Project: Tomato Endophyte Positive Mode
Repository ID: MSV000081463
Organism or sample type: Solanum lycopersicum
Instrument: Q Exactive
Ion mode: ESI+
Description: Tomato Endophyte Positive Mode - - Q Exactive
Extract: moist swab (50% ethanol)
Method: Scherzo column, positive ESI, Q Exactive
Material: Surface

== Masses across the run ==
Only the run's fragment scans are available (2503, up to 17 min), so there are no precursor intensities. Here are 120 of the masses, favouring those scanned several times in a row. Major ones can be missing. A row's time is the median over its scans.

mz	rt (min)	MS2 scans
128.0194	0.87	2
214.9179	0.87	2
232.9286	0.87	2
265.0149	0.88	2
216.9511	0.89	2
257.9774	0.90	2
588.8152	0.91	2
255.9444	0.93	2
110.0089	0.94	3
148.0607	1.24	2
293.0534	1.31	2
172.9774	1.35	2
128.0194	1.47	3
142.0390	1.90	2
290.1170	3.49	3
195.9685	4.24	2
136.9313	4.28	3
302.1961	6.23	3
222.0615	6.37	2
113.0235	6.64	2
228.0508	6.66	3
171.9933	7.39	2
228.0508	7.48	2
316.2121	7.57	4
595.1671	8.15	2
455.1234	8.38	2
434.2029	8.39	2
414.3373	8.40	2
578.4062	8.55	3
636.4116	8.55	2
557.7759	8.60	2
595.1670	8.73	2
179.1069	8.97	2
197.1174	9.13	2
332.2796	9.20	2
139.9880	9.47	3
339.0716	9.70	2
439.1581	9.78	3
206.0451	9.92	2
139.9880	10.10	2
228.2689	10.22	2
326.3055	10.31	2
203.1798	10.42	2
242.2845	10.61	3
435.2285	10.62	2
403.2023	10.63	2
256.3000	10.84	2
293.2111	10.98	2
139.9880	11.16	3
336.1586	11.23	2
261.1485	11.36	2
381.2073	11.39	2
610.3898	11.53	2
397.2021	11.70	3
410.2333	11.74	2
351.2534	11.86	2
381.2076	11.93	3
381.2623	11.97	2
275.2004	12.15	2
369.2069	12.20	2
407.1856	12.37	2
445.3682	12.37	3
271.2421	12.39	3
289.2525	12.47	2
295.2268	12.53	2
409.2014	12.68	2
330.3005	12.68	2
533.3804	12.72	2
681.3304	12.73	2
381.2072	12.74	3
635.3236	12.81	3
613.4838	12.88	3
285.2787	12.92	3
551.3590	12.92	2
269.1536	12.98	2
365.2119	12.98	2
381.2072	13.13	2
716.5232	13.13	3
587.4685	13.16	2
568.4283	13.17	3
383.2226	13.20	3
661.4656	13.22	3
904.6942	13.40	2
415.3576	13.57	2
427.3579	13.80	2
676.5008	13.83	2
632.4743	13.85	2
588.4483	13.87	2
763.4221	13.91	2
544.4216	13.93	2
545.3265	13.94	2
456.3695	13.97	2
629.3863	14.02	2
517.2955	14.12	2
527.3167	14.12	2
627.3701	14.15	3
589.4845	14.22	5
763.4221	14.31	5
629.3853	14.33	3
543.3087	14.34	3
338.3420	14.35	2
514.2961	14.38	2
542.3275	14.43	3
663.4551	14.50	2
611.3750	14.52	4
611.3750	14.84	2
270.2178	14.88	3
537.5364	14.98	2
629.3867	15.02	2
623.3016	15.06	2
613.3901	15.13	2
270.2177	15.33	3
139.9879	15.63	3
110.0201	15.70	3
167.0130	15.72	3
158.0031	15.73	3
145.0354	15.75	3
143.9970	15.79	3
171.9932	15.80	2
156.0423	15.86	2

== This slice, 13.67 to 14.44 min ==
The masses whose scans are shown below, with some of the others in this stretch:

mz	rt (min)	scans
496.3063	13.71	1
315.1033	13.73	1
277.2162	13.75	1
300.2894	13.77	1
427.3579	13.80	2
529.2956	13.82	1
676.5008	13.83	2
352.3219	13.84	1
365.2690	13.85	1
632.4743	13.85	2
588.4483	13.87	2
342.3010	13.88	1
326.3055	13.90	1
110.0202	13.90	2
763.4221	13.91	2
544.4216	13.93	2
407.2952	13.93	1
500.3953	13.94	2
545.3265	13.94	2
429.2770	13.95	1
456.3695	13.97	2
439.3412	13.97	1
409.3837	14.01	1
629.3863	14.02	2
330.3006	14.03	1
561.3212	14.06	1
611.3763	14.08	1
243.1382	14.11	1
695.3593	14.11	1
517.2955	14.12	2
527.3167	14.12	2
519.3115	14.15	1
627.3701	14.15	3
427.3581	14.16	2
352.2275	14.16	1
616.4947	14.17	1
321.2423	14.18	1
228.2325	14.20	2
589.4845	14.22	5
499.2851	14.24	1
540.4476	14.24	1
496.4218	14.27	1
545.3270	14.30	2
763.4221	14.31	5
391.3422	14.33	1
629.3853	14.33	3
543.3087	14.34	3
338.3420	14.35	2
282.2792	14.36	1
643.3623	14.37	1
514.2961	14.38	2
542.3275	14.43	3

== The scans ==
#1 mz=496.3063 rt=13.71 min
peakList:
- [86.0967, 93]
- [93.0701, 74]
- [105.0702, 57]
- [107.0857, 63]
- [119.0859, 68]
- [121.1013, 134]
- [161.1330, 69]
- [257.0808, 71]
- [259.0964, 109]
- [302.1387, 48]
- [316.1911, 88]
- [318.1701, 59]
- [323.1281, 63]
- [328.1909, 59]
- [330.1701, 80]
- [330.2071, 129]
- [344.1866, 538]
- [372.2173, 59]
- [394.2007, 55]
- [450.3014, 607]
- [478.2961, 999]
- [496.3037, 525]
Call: The ion is C30H42NO5+. Estimated probability 1.00.
Assigned peaks:
  86.0967 C5H12N+
  93.0701 C7H9+
  105.0702 C8H9+
  107.0857 C8H11+
  119.0859 C9H11+
  121.1013 C9H13+
  161.1330 C12H17+
  257.0808 C15H13O4+
  259.0964 C15H15O4+
  302.1387 C17H20NO4+ loss of C13H22O
  316.1911 C19H26NO3+ loss of C11H16O2
  318.1701 C18H24NO4+ loss of C12H18O
  323.1281 C20H19O4+ loss of C10H23NO
  328.1909 C20H26NO3+ loss of C10H16O2
  330.1701 C19H24NO4+ loss of C11H18O
  330.2071 C20H28NO3+ loss of C10H14O2
  344.1866 C20H26NO4+ loss of C10H16O
  372.2173 C22H30NO4+ loss of C8H12O
  394.2007 C24H28NO4+ loss of C6H14O
  450.3014 C29H40NO3+ loss of CH2O2
  478.2961 C30H40NO4+ loss of H2O
  496.3037 C30H42NO5+ precursor

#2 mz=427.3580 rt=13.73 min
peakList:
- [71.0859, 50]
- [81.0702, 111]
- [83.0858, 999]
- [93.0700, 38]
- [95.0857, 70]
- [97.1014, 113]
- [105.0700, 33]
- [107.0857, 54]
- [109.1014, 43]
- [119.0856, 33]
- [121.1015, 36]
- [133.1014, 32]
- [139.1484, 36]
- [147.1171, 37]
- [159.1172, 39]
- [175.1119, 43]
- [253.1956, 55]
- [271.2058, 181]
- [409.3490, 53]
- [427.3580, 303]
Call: The ion is C29H47O2+. Estimated probability 1.00. Class: Steroids and steroid derivatives.
Assigned peaks:
  71.0859 C5H11+
  81.0702 C6H9+
  83.0858 C6H11+
  95.0857 C7H11+
  97.1014 C7H13+
  107.0857 C8H11+
  109.1014 C8H13+
  175.1119 C12H15O+
  253.1956 C19H25+ loss of C10H22O2
  271.2058 C19H27O+ loss of C10H20O
  409.3490 C29H45O+ loss of H2O
  427.3580 C29H47O2+ precursor

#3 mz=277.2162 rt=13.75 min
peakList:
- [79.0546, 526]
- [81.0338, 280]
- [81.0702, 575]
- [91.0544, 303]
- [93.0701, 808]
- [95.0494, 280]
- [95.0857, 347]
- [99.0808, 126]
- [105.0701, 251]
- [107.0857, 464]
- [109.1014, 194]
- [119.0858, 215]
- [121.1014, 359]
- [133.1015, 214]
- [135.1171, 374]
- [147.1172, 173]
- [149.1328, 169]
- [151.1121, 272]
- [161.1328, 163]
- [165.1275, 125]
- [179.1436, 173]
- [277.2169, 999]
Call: The ion is C18H29O2+. Estimated probability 1.00.
Assigned peaks:
  79.0546 C6H7+ loss of C12H22O2
  81.0338 C5H5O+ loss of C13H24O
  81.0702 C6H9+ loss of C12H20O2
  91.0544 C7H7+ loss of C11H22O2
  93.0701 C7H9+ loss of C11H20O2
  95.0494 C6H7O+ loss of C12H22O
  95.0857 C7H11+ loss of C11H18O2
  99.0808 C6H11O+ loss of C12H18O
  105.0701 C8H9+ loss of C10H20O2
  107.0857 C8H11+ loss of C10H18O2
  109.1014 C8H13+ loss of C10H16O2
  119.0858 C9H11+ loss of C9H18O2
  121.1014 C9H13+ loss of C9H16O2
  133.1015 C10H13+ loss of C8H16O2
  135.1171 C10H15+ loss of C8H14O2
  147.1172 C11H15+ loss of C7H14O2
  149.1328 C11H17+ loss of C7H12O2
  151.1121 C10H15O+ loss of C8H14O
  161.1328 C12H17+ loss of C6H12O2
  165.1275 C11H17O+ loss of C7H12O
  179.1436 C12H19O+ loss of C6H10O
  277.2169 C18H29O2+ precursor

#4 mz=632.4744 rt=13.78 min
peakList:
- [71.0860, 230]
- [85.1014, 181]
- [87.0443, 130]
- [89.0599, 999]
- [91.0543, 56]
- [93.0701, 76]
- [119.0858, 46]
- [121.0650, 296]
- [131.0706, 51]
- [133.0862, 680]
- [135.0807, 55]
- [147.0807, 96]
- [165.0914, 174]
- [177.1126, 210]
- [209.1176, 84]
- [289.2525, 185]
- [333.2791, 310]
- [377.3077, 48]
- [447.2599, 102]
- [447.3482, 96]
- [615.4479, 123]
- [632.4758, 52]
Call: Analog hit: Nonoxynol-9 | CCCCCCCCCc1ccc(OCCOCCOCCOCCOCCOCCOCCOCCOCCO)cc1 | [M+NH4]+ | delta -1.9793 | +CH2 -O. Ion C34H66NO9+, neutral C34H62O9. The scaffold is a hypothesis.
Assigned peaks:
  71.0860 C5H11+
  85.1014 C6H13+
  87.0443 C4H7O2+
  91.0543 C7H7+
  93.0701 C7H9+
  119.0858 C9H11+
  121.0650 C8H9O+
  131.0706 C6H11O3+
  135.0807 C9H11O+
  147.0807 C10H11O+
  165.0914 C10H13O2+
  209.1176 C12H17O3+
  289.2525 C20H33O+
  333.2791 C22H37O2+
  615.4479 C34H63O9+ loss of NH3
  632.4758 C34H66NO9+ precursor

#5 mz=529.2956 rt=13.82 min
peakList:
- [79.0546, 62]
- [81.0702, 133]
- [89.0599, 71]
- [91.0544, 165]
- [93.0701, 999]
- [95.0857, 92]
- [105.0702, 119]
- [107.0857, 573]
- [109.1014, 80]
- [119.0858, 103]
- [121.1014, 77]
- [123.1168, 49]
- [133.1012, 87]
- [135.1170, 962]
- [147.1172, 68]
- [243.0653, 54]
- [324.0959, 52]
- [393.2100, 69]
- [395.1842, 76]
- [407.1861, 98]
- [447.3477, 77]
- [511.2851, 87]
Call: Best ion formula, uncertain: C34H41O5+. Estimated probability 0.53.
Assigned peaks:
  79.0546 C6H7+
  81.0702 C6H9+
  91.0544 C7H7+
  93.0701 C7H9+
  95.0857 C7H11+
  105.0702 C8H9+
  107.0857 C8H11+
  109.1014 C8H13+
  119.0858 C9H11+
  121.1014 C9H13+
  123.1168 C9H15+
  133.1012 C10H13+
  135.1170 C10H15+
  147.1172 C11H15+
  243.0653 C14H11O4+
  395.1842 C24H27O5+ loss of C10H14
  407.1861 C25H27O5+ loss of C9H14
  511.2851 C34H39O4+ loss of H2O

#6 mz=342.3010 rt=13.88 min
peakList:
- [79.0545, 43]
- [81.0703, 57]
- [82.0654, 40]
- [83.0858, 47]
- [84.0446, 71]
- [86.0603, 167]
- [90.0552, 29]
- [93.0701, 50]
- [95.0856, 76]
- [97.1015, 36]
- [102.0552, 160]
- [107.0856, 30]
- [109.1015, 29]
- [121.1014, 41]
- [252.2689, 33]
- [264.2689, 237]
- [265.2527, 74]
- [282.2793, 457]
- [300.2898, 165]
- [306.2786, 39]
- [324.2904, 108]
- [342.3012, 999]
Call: The ion is C20H40NO3+. Estimated probability 1.00.
Assigned peaks:
  79.0545 C6H7+
  81.0703 C6H9+
  82.0654 C5H8N+
  83.0858 C6H11+
  84.0446 C4H6NO+
  86.0603 C4H8NO+
  90.0552 C3H8NO2+
  93.0701 C7H9+
  95.0856 C7H11+
  97.1015 C7H13+
  102.0552 C4H8NO2+
  107.0856 C8H11+
  109.1015 C8H13+
  121.1014 C9H13+
  252.2689 C17H34N+ loss of C3H6O3
  264.2689 C18H34N+ loss of C2H6O3
  265.2527 C18H33O+ loss of C2H7NO2
  282.2793 C18H36NO+ loss of C2H4O2
  300.2898 C18H38NO2+ loss of C2H2O
  306.2786 C20H36NO+ loss of 2 H2O
  324.2904 C20H38NO2+ loss of H2O
  342.3012 C20H40NO3+ precursor

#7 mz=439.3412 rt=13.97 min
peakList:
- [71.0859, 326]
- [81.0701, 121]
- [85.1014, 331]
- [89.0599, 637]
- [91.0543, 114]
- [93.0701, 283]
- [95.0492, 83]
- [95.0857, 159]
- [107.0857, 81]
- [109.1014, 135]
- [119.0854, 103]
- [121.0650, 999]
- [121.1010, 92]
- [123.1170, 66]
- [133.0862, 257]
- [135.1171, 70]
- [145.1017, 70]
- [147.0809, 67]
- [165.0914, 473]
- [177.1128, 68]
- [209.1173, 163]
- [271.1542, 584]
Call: Ion C26H47O5+, likely [M+H]+ of C26H46O5; structure open. Estimated probability 0.98.
Assigned peaks:
  71.0859 C5H11+
  81.0701 C6H9+
  85.1014 C6H13+
  91.0543 C7H7+
  93.0701 C7H9+
  95.0492 C6H7O+
  95.0857 C7H11+
  107.0857 C8H11+
  109.1014 C8H13+
  119.0854 C9H11+
  121.0650 C8H9O+
  121.1010 C9H13+
  123.1170 C9H15+
  135.1171 C10H15+
  145.1017 C11H13+
  147.0809 C10H11O+
  165.0914 C10H13O2+
  209.1173 C12H17O3+
  271.1542 C14H23O5+ loss of C12H24

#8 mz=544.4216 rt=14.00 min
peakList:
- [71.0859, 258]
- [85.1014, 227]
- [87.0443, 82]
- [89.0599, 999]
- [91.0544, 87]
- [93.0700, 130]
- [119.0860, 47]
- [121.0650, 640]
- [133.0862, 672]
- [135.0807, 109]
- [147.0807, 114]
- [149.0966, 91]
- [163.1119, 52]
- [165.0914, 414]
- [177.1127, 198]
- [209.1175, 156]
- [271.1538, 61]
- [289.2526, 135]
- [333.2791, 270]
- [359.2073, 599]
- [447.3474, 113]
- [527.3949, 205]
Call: Ion C30H58NO7+, likely [M+NH4]+ of C30H54O7; structure open. Estimated probability 0.98. Class: Benzene and substituted derivatives.
Assigned peaks:
  71.0859 C5H11+
  85.1014 C6H13+
  87.0443 C4H7O2+
  91.0544 C7H7+
  93.0700 C7H9+
  119.0860 C9H11+
  121.0650 C8H9O+
  135.0807 C9H11O+
  147.0807 C10H11O+
  149.0966 C10H13O+
  163.1119 C11H15O+
  165.0914 C10H13O2+
  209.1175 C12H17O3+
  271.1538 C14H23O5+
  289.2526 C20H33O+
  359.2073 C18H31O7+ loss of C12H27N
  447.3474 C28H47O4+
  527.3949 C30H55O7+ loss of NH3

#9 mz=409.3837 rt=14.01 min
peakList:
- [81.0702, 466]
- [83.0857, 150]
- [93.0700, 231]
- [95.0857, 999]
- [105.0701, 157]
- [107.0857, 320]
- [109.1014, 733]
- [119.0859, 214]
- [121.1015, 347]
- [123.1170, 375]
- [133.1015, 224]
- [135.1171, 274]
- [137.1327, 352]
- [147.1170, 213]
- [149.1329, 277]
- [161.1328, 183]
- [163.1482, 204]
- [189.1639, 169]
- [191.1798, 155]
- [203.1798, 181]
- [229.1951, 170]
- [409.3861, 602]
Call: The ion is C30H49+. Estimated probability 1.00.
Assigned peaks:
  81.0702 C6H9+
  83.0857 C6H11+
  93.0700 C7H9+
  95.0857 C7H11+
  105.0701 C8H9+
  107.0857 C8H11+
  109.1014 C8H13+
  119.0859 C9H11+
  121.1015 C9H13+
  123.1170 C9H15+
  133.1015 C10H13+
  135.1171 C10H15+
  137.1327 C10H17+
  147.1170 C11H15+
  149.1329 C11H17+
  161.1328 C12H17+
  163.1482 C12H19+
  189.1639 C14H21+
  191.1798 C14H23+
  203.1798 C15H23+
  229.1951 C17H25+ loss of C13H24
  409.3861 C30H49+ precursor

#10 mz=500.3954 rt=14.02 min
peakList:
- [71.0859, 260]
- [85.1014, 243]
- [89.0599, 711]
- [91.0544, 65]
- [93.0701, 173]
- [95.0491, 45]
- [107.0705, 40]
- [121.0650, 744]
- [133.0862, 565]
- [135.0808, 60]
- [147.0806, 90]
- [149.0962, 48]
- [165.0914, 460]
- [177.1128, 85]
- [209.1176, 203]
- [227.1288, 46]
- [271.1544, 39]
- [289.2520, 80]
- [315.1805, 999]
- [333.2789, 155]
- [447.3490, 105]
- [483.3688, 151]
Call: The ion is C28H54NO6+. Estimated probability 0.96.
Assigned peaks:
  71.0859 C5H11+
  85.1014 C6H13+
  91.0544 C7H7+
  93.0701 C7H9+
  95.0491 C6H7O+
  121.0650 C8H9O+
  135.0808 C9H11O+
  147.0806 C10H11O+
  149.0962 C10H13O+
  165.0914 C10H13O2+
  209.1176 C12H17O3+
  227.1288 C12H19O4+
  315.1805 C16H27O6+ loss of C12H27N
  447.3490 C28H47O4+ loss of 2 H2O + NH3
  483.3688 C28H51O6+ loss of NH3

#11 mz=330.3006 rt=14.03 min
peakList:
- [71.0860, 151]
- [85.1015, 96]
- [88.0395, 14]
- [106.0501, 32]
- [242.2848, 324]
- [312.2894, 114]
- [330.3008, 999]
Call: [M+H]+ of C19H39NO3; a weak lead is N-hexadecyl-2,3-dihydroxypropanamide, CCCCCCCCCCCCCCCCNC(=O)C(O)CO or something close to it. Estimated probability 0.68.
Assigned peaks:
  71.0860 C5H11+
  85.1015 C6H13+
  88.0395 C3H6NO2+
  106.0501 C3H8NO3+
  242.2848 C16H36N+ loss of C3H4O3
  312.2894 C19H38NO2+ loss of H2O
  330.3008 C19H40NO3+ precursor

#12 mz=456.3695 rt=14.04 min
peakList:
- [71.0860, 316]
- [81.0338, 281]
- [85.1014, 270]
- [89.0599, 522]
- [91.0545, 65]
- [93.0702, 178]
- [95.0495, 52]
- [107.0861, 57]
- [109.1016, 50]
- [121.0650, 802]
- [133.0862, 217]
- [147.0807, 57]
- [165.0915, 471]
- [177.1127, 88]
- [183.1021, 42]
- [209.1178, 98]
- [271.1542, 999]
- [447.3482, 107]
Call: Appears at about the same time as scan 7, and the two masses fit one molecule, C26H46O5, as [M+H]+ there and [M+NH4]+ here. That would make the ion C26H50NO5+.
Assigned peaks:
  71.0860 C5H11+
  81.0338 C5H5O+
  85.1014 C6H13+
  91.0545 C7H7+
  93.0702 C7H9+
  95.0495 C6H7O+
  107.0861 C8H11+
  109.1016 C8H13+
  121.0650 C8H9O+
  147.0807 C10H11O+
  165.0915 C10H13O2+
  183.1021 C10H15O3+
  209.1178 C12H17O3+
  271.1542 C14H23O5+ loss of C12H27N

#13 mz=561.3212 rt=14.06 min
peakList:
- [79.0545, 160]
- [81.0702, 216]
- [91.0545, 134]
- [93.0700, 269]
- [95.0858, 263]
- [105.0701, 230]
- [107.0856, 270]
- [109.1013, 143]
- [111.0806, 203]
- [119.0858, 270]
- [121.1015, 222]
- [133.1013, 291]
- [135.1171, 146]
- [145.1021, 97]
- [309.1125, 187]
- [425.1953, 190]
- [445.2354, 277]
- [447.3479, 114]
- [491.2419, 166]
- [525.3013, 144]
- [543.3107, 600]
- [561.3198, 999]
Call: Best ion formula, uncertain: C35H45O6+. Estimated probability 0.50.
Assigned peaks:
  79.0545 C6H7+
  81.0702 C6H9+
  91.0545 C7H7+
  93.0700 C7H9+
  95.0858 C7H11+
  105.0701 C8H9+
  107.0856 C8H11+
  109.1013 C8H13+
  111.0806 C7H11O+
  119.0858 C9H11+
  121.1015 C9H13+
  133.1013 C10H13+
  135.1171 C10H15+
  145.1021 C11H13+
  309.1125 C19H17O4+
  425.1953 C25H29O6+ loss of C10H16
  491.2419 C30H35O6+ loss of C5H10
  525.3013 C35H41O4+ loss of 2 H2O
  543.3107 C35H43O5+ loss of H2O
  561.3198 C35H45O6+ precursor

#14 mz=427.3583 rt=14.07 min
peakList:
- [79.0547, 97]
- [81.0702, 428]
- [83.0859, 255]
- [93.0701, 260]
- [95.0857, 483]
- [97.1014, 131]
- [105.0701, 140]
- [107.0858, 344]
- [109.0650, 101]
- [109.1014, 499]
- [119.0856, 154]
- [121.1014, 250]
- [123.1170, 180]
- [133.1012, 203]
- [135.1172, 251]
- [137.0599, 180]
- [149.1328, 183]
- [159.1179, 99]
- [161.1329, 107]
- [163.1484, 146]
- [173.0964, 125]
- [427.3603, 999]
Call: The ion is C29H47O2+. Estimated probability 0.97.
Assigned peaks:
  79.0547 C6H7+
  81.0702 C6H9+
  83.0859 C6H11+
  93.0701 C7H9+
  95.0857 C7H11+
  97.1014 C7H13+
  105.0701 C8H9+
  107.0858 C8H11+
  109.0650 C7H9O+
  109.1014 C8H13+
  119.0856 C9H11+
  121.1014 C9H13+
  123.1170 C9H15+
  133.1012 C10H13+
  135.1172 C10H15+
  137.0599 C8H9O2+
  149.1328 C11H17+
  159.1179 C12H15+
  161.1329 C12H17+
  163.1484 C12H19+
  173.0964 C12H13O+
  427.3603 C29H47O2+ precursor

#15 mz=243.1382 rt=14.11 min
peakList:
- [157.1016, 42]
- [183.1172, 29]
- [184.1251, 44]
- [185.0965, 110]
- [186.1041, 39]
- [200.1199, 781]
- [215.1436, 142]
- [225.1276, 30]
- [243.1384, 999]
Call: The ion is C16H19O2+. Estimated probability 1.00.
Assigned peaks:
  157.1016 C12H13+ loss of C4H6O2
  185.0965 C13H13O+ loss of C3H6O
  200.1199 C14H16O+•
  215.1436 C15H19O+ loss of CO
  243.1384 C16H19O2+ precursor

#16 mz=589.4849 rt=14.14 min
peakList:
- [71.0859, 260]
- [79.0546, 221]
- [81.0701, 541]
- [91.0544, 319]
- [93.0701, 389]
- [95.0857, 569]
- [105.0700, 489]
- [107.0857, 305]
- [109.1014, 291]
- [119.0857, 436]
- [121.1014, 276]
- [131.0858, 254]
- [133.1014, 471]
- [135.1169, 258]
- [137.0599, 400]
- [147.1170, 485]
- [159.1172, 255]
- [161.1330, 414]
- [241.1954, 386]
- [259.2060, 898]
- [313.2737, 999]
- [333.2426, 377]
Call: Ion C37H65O5+, likely [M+H]+ of C37H64O5; structure open. Estimated probability 0.90. Class: Glycerolipids.
Assigned peaks:
  71.0859 C5H11+
  79.0546 C6H7+
  81.0701 C6H9+
  91.0544 C7H7+
  93.0701 C7H9+
  95.0857 C7H11+
  105.0700 C8H9+
  107.0857 C8H11+
  109.1014 C8H13+
  119.0857 C9H11+
  121.1014 C9H13+
  131.0858 C10H11+
  133.1014 C10H13+
  135.1169 C10H15+
  137.0599 C8H9O2+
  147.1170 C11H15+
  159.1172 C12H15+
  161.1330 C12H17+
  241.1954 C18H25+
  259.2060 C18H27O+
  313.2737 C19H37O3+
  333.2426 C21H33O3+

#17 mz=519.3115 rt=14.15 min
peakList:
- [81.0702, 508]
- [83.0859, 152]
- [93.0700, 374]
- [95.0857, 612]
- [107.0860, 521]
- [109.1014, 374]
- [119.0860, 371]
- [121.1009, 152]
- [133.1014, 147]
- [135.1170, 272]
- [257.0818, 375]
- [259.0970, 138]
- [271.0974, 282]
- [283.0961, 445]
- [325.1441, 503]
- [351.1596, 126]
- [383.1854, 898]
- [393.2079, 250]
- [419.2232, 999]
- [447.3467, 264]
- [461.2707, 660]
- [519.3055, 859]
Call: Candidate ion formulas, none certain: C33H43O5+ 0.68. If C33H43O5+: assigned product ions: 461.2707 C30H37O4+, 419.2232 C27H31O4+, 393.2079 C25H29O4+, 383.1854 C23H27O5+, 351.1596 C22H23O4+, 325.1441 C20H21O4+, 283.0961 C17H15O4+, 271.0974 C16H15O4+, 259.0970 C15H15O4+, 257.0818 C15H13O4+, 135.1170 C10H15+, 133.1014 C10H13+, 121.1009 C9H13+, 119.0860 C9H11+, 109.1014 C8H13+, 107.0860 C8H11+, 95.0857 C7H11+, 93.0700 C7H9+, 83.0859 C6H11+, 81.0702 C6H9+.

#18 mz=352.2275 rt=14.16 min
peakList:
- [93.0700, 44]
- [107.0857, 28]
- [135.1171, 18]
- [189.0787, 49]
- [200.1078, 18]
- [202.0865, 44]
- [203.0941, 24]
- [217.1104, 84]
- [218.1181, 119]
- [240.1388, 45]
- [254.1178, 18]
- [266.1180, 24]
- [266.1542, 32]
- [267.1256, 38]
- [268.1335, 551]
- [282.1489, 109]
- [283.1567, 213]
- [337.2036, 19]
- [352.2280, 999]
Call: Ion C23H30NO2+, likely [M+H]+ of C23H29NO2; structure open. Estimated probability 0.73.
Assigned peaks:
  93.0700 C7H9+
  107.0857 C8H11+
  202.0865 C12H12NO2+ loss of C11H18
  217.1104 C13H15NO2+•
  218.1181 C13H16NO2+ loss of C10H14
  240.1388 C16H18NO+ loss of C7H12O
  266.1180 C17H16NO2+ loss of C6H14
  266.1542 C18H20NO+ loss of C5H10O
  268.1335 C17H18NO2+ loss of C6H12
  282.1489 C18H20NO2+ loss of C5H10
  283.1567 C18H21NO2+•
  352.2280 C23H30NO2+ precursor

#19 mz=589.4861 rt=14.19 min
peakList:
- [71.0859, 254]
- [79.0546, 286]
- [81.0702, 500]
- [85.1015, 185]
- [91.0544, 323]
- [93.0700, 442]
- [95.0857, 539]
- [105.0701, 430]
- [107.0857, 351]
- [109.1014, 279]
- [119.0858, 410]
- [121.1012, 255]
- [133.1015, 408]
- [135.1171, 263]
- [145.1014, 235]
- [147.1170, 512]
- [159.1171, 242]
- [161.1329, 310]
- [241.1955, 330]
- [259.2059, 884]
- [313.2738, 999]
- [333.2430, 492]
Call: Ion C37H65O5+, likely [M+H]+ of C37H64O5; structure open. Estimated probability 0.91.
Assigned peaks:
  71.0859 C5H11+
  79.0546 C6H7+
  81.0702 C6H9+
  85.1015 C6H13+
  91.0544 C7H7+
  93.0700 C7H9+
  95.0857 C7H11+
  105.0701 C8H9+
  107.0857 C8H11+
  109.1014 C8H13+
  119.0858 C9H11+
  121.1012 C9H13+
  133.1015 C10H13+
  135.1171 C10H15+
  145.1014 C11H13+
  147.1170 C11H15+
  159.1171 C12H15+
  161.1329 C12H17+
  241.1955 C18H25+
  259.2059 C18H27O+
  313.2738 C19H37O3+
  333.2430 C21H33O3+

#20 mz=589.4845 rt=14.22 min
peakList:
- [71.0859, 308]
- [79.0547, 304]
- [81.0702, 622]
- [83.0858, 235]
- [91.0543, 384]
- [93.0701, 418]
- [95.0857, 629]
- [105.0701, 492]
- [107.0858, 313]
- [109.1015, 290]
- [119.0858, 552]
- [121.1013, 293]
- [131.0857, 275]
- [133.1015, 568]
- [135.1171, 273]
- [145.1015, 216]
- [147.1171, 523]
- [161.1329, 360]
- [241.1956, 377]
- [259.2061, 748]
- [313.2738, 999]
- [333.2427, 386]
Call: Ion C37H65O5+, likely [M+H]+ of C37H64O5; structure open. Estimated probability 0.91. Class: Glycerolipids.
Assigned peaks:
  71.0859 C5H11+
  79.0547 C6H7+
  81.0702 C6H9+
  83.0858 C6H11+
  91.0543 C7H7+
  93.0701 C7H9+
  95.0857 C7H11+
  105.0701 C8H9+
  107.0858 C8H11+
  109.1015 C8H13+
  119.0858 C9H11+
  121.1013 C9H13+
  131.0857 C10H11+
  133.1015 C10H13+
  135.1171 C10H15+
  145.1015 C11H13+
  147.1171 C11H15+
  161.1329 C12H17+
  241.1956 C18H25+
  259.2061 C18H27O+
  313.2738 C19H37O3+
  333.2427 C21H33O3+

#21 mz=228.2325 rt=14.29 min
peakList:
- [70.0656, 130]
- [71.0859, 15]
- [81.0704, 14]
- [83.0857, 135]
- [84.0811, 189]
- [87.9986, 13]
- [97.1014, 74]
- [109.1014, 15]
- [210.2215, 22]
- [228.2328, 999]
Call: Ion C14H30NO+, likely [M+H]+ of C14H29NO; structure open. Estimated probability 0.96.
Possible structures for C14H29NO [M+H]+ (probability):
  N-tetradecylidenehydroxylamine, CCCCCCCCCCCCCC=NO: 0.15
  something else: 0.85
Assigned peaks:
  70.0656 C4H8N+ loss of C10H22O
  71.0859 C5H11+ loss of C9H19NO
  81.0704 C6H9+
  83.0857 C6H11+ loss of C8H19NO
  84.0811 C5H10N+ loss of C9H20O
  97.1014 C7H13+ loss of C7H17NO
  109.1014 C8H13+
  210.2215 C14H28N+ loss of H2O
  228.2328 C14H30NO+ precursor

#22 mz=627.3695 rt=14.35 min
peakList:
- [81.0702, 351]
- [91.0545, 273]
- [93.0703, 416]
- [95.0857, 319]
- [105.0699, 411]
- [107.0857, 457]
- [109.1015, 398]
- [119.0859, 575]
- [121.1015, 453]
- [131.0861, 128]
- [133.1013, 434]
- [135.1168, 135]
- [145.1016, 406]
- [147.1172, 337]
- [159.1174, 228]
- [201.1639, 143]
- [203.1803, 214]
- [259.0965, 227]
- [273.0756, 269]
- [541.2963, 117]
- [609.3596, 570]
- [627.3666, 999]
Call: Neutral losses: H2O to 609.3596. Candidate ion formulas, none certain: C40H51O6+ 0.55; C28H55N2O13+ 0.39. If right, neutral C40H50O6, [M+H]+. If C40H51O6+: fragment formulas: 609.3596 C40H49O5+, 541.2963 C35H41O5+, 273.0756 C15H13O5+, 259.0965 C15H15O4+, 203.1803 C15H23+, 201.1639 C15H21+, 159.1174 C12H15+, 147.1172 C11H15+, 145.1016 C11H13+, 135.1168 C10H15+, 133.1013 C10H13+, 131.0861 C10H11+, 121.1015 C9H13+, 119.0859 C9H11+, 109.1015 C8H13+, 107.0857 C8H11+, 105.0699 C8H9+, 95.0857 C7H11+, 93.0703 C7H9+, 91.0545 C7H7+, 81.0702 C6H9+.

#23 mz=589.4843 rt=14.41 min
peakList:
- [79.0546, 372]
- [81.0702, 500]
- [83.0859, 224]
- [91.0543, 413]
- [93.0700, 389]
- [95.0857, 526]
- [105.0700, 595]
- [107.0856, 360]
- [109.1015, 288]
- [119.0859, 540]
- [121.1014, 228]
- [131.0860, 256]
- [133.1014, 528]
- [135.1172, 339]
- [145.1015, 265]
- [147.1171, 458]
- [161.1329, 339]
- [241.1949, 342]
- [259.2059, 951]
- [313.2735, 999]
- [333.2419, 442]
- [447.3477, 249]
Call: Ion C37H65O5+, likely [M+H]+ of C37H64O5; structure open. Estimated probability 0.91. Class: Glycerolipids.
Assigned peaks:
  79.0546 C6H7+
  81.0702 C6H9+
  83.0859 C6H11+
  91.0543 C7H7+
  93.0700 C7H9+
  95.0857 C7H11+
  105.0700 C8H9+
  107.0856 C8H11+
  109.1015 C8H13+
  119.0859 C9H11+
  121.1014 C9H13+
  131.0860 C10H11+
  133.1014 C10H13+
  135.1172 C10H15+
  145.1015 C11H13+
  147.1171 C11H15+
  161.1329 C12H17+
  241.1949 C18H25+
  259.2059 C18H27O+
  313.2735 C19H37O3+
  333.2419 C21H33O3+
  447.3477 C28H47O4+ loss of C9H18O

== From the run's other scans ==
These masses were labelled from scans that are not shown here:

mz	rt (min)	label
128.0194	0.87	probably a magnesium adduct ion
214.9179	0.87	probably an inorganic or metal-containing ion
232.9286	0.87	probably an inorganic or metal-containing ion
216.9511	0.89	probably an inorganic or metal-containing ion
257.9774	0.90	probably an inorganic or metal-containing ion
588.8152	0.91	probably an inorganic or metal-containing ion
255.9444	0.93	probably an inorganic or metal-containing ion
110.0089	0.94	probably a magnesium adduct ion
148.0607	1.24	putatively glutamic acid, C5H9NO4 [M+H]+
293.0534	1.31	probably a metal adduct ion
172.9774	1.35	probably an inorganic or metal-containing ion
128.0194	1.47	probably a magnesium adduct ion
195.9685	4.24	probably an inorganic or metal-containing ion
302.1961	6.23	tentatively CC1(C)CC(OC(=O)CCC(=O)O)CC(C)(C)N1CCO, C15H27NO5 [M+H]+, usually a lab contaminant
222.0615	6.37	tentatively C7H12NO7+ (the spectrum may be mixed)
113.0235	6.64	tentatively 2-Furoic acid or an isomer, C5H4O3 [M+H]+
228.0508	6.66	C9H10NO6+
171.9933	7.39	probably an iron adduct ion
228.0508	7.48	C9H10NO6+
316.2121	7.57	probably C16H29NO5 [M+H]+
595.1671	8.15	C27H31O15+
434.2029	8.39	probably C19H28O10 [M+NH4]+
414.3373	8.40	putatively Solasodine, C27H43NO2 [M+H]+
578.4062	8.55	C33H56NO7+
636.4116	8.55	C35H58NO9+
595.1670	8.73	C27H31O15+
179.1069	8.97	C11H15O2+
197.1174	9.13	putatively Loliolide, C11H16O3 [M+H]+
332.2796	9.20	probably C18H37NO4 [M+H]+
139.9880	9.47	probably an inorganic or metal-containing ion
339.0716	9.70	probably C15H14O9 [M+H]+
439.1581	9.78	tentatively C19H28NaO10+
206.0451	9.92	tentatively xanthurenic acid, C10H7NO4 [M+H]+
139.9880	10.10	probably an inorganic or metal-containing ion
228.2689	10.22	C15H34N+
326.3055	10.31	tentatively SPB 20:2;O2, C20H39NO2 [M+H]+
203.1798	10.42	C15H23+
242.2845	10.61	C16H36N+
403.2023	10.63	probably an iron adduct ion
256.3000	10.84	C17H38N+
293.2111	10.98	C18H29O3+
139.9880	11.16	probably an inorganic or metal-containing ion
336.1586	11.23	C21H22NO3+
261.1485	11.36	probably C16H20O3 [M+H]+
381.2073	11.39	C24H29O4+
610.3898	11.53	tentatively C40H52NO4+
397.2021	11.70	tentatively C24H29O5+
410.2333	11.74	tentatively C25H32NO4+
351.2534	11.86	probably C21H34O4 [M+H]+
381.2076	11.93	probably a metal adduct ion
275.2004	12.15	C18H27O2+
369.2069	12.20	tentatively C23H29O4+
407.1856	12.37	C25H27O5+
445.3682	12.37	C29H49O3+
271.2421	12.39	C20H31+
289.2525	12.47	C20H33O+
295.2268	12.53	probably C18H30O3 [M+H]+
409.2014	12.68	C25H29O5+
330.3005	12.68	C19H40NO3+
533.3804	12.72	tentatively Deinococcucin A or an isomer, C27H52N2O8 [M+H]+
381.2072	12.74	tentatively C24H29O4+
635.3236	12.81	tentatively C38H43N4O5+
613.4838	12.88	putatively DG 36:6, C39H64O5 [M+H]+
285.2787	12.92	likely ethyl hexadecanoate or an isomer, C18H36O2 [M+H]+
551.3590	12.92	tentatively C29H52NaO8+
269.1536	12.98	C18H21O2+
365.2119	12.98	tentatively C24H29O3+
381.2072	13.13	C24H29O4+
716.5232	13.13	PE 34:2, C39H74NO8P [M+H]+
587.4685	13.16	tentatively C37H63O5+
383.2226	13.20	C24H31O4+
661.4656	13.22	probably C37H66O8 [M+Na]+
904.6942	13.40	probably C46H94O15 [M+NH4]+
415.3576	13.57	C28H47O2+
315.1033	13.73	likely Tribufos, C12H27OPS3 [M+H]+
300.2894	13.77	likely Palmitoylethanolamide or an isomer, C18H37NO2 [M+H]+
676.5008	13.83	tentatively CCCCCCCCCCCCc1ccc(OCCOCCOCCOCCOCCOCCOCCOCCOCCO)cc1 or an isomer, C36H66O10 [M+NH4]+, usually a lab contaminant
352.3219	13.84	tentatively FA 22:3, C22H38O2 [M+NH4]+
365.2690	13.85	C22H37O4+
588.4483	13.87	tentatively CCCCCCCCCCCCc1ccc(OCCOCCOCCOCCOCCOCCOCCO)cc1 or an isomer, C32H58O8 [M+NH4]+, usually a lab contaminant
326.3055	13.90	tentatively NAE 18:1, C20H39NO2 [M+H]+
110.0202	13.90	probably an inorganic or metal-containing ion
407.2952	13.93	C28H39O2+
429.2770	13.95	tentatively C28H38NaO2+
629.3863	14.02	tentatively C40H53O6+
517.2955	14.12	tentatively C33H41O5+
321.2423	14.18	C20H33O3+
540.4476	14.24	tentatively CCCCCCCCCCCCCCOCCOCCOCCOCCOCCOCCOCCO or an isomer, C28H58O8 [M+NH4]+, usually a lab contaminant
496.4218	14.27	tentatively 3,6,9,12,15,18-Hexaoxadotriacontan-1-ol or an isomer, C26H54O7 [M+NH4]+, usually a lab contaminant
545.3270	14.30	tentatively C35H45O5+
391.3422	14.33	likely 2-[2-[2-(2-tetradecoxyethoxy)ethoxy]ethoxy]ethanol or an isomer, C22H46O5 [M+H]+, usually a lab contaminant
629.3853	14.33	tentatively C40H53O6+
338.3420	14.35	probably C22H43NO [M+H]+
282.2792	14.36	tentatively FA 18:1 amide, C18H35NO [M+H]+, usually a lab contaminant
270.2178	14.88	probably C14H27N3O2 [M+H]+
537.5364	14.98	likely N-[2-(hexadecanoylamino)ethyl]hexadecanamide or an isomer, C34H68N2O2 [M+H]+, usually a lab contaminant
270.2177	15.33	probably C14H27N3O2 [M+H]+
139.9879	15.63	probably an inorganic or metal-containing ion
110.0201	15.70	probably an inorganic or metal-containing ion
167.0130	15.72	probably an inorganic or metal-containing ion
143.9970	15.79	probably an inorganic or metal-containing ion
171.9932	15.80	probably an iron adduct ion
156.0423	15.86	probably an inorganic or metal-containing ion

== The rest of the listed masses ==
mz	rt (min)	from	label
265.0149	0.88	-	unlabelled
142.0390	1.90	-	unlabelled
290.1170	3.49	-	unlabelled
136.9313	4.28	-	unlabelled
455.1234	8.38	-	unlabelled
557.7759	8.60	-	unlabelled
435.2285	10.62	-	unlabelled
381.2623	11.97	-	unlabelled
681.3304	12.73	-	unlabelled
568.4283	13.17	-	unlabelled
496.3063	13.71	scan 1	C30H42NO5+
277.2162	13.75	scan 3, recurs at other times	C18H29O2+ (perhaps background, or a peak's tail)
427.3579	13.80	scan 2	C29H47O2+
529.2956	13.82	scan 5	tentatively C34H41O5+
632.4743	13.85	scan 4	probably C34H62O9 [M+NH4]+, in a PEG-type series, so probably a contaminant
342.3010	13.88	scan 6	C20H40NO3+
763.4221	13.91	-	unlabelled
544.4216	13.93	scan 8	probably C30H54O7 [M+NH4]+, in a PEG-type series, so probably a contaminant
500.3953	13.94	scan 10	C28H54NO6+, in a PEG-type series, so probably a contaminant
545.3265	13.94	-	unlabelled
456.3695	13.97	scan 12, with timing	probably [M+NH4]+ of the molecule that gives 439.3412 (C26H46O5)
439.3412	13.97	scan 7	probably C26H46O5 [M+H]+
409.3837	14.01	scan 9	C30H49+
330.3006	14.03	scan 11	tentatively N-hexadecyl-2,3-dihydroxypropanamide or an isomer, C19H39NO3 [M+H]+
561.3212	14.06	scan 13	tentatively C35H45O6+
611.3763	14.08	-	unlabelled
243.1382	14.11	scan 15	C16H19O2+
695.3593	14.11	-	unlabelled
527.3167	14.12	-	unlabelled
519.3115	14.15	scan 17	unlabelled
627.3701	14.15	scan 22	unlabelled
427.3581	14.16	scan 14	C29H47O2+
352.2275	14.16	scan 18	probably C23H29NO2 [M+H]+
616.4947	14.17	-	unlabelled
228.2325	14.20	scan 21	probably C14H29NO [M+H]+
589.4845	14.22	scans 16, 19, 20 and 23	probably C37H64O5 [M+H]+
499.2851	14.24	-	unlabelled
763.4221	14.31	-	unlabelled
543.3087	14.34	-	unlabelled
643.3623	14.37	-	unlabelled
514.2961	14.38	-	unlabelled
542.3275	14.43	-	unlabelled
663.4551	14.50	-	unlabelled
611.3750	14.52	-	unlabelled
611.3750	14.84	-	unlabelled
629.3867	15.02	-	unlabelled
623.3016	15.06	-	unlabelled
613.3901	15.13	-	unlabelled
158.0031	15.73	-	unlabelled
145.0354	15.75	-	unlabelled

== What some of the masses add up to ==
- At 13.97 min, 2 masses probably come from one molecule, C26H46O5: 439.3412 [M+H]+ and 456.3695 [M+NH4]+.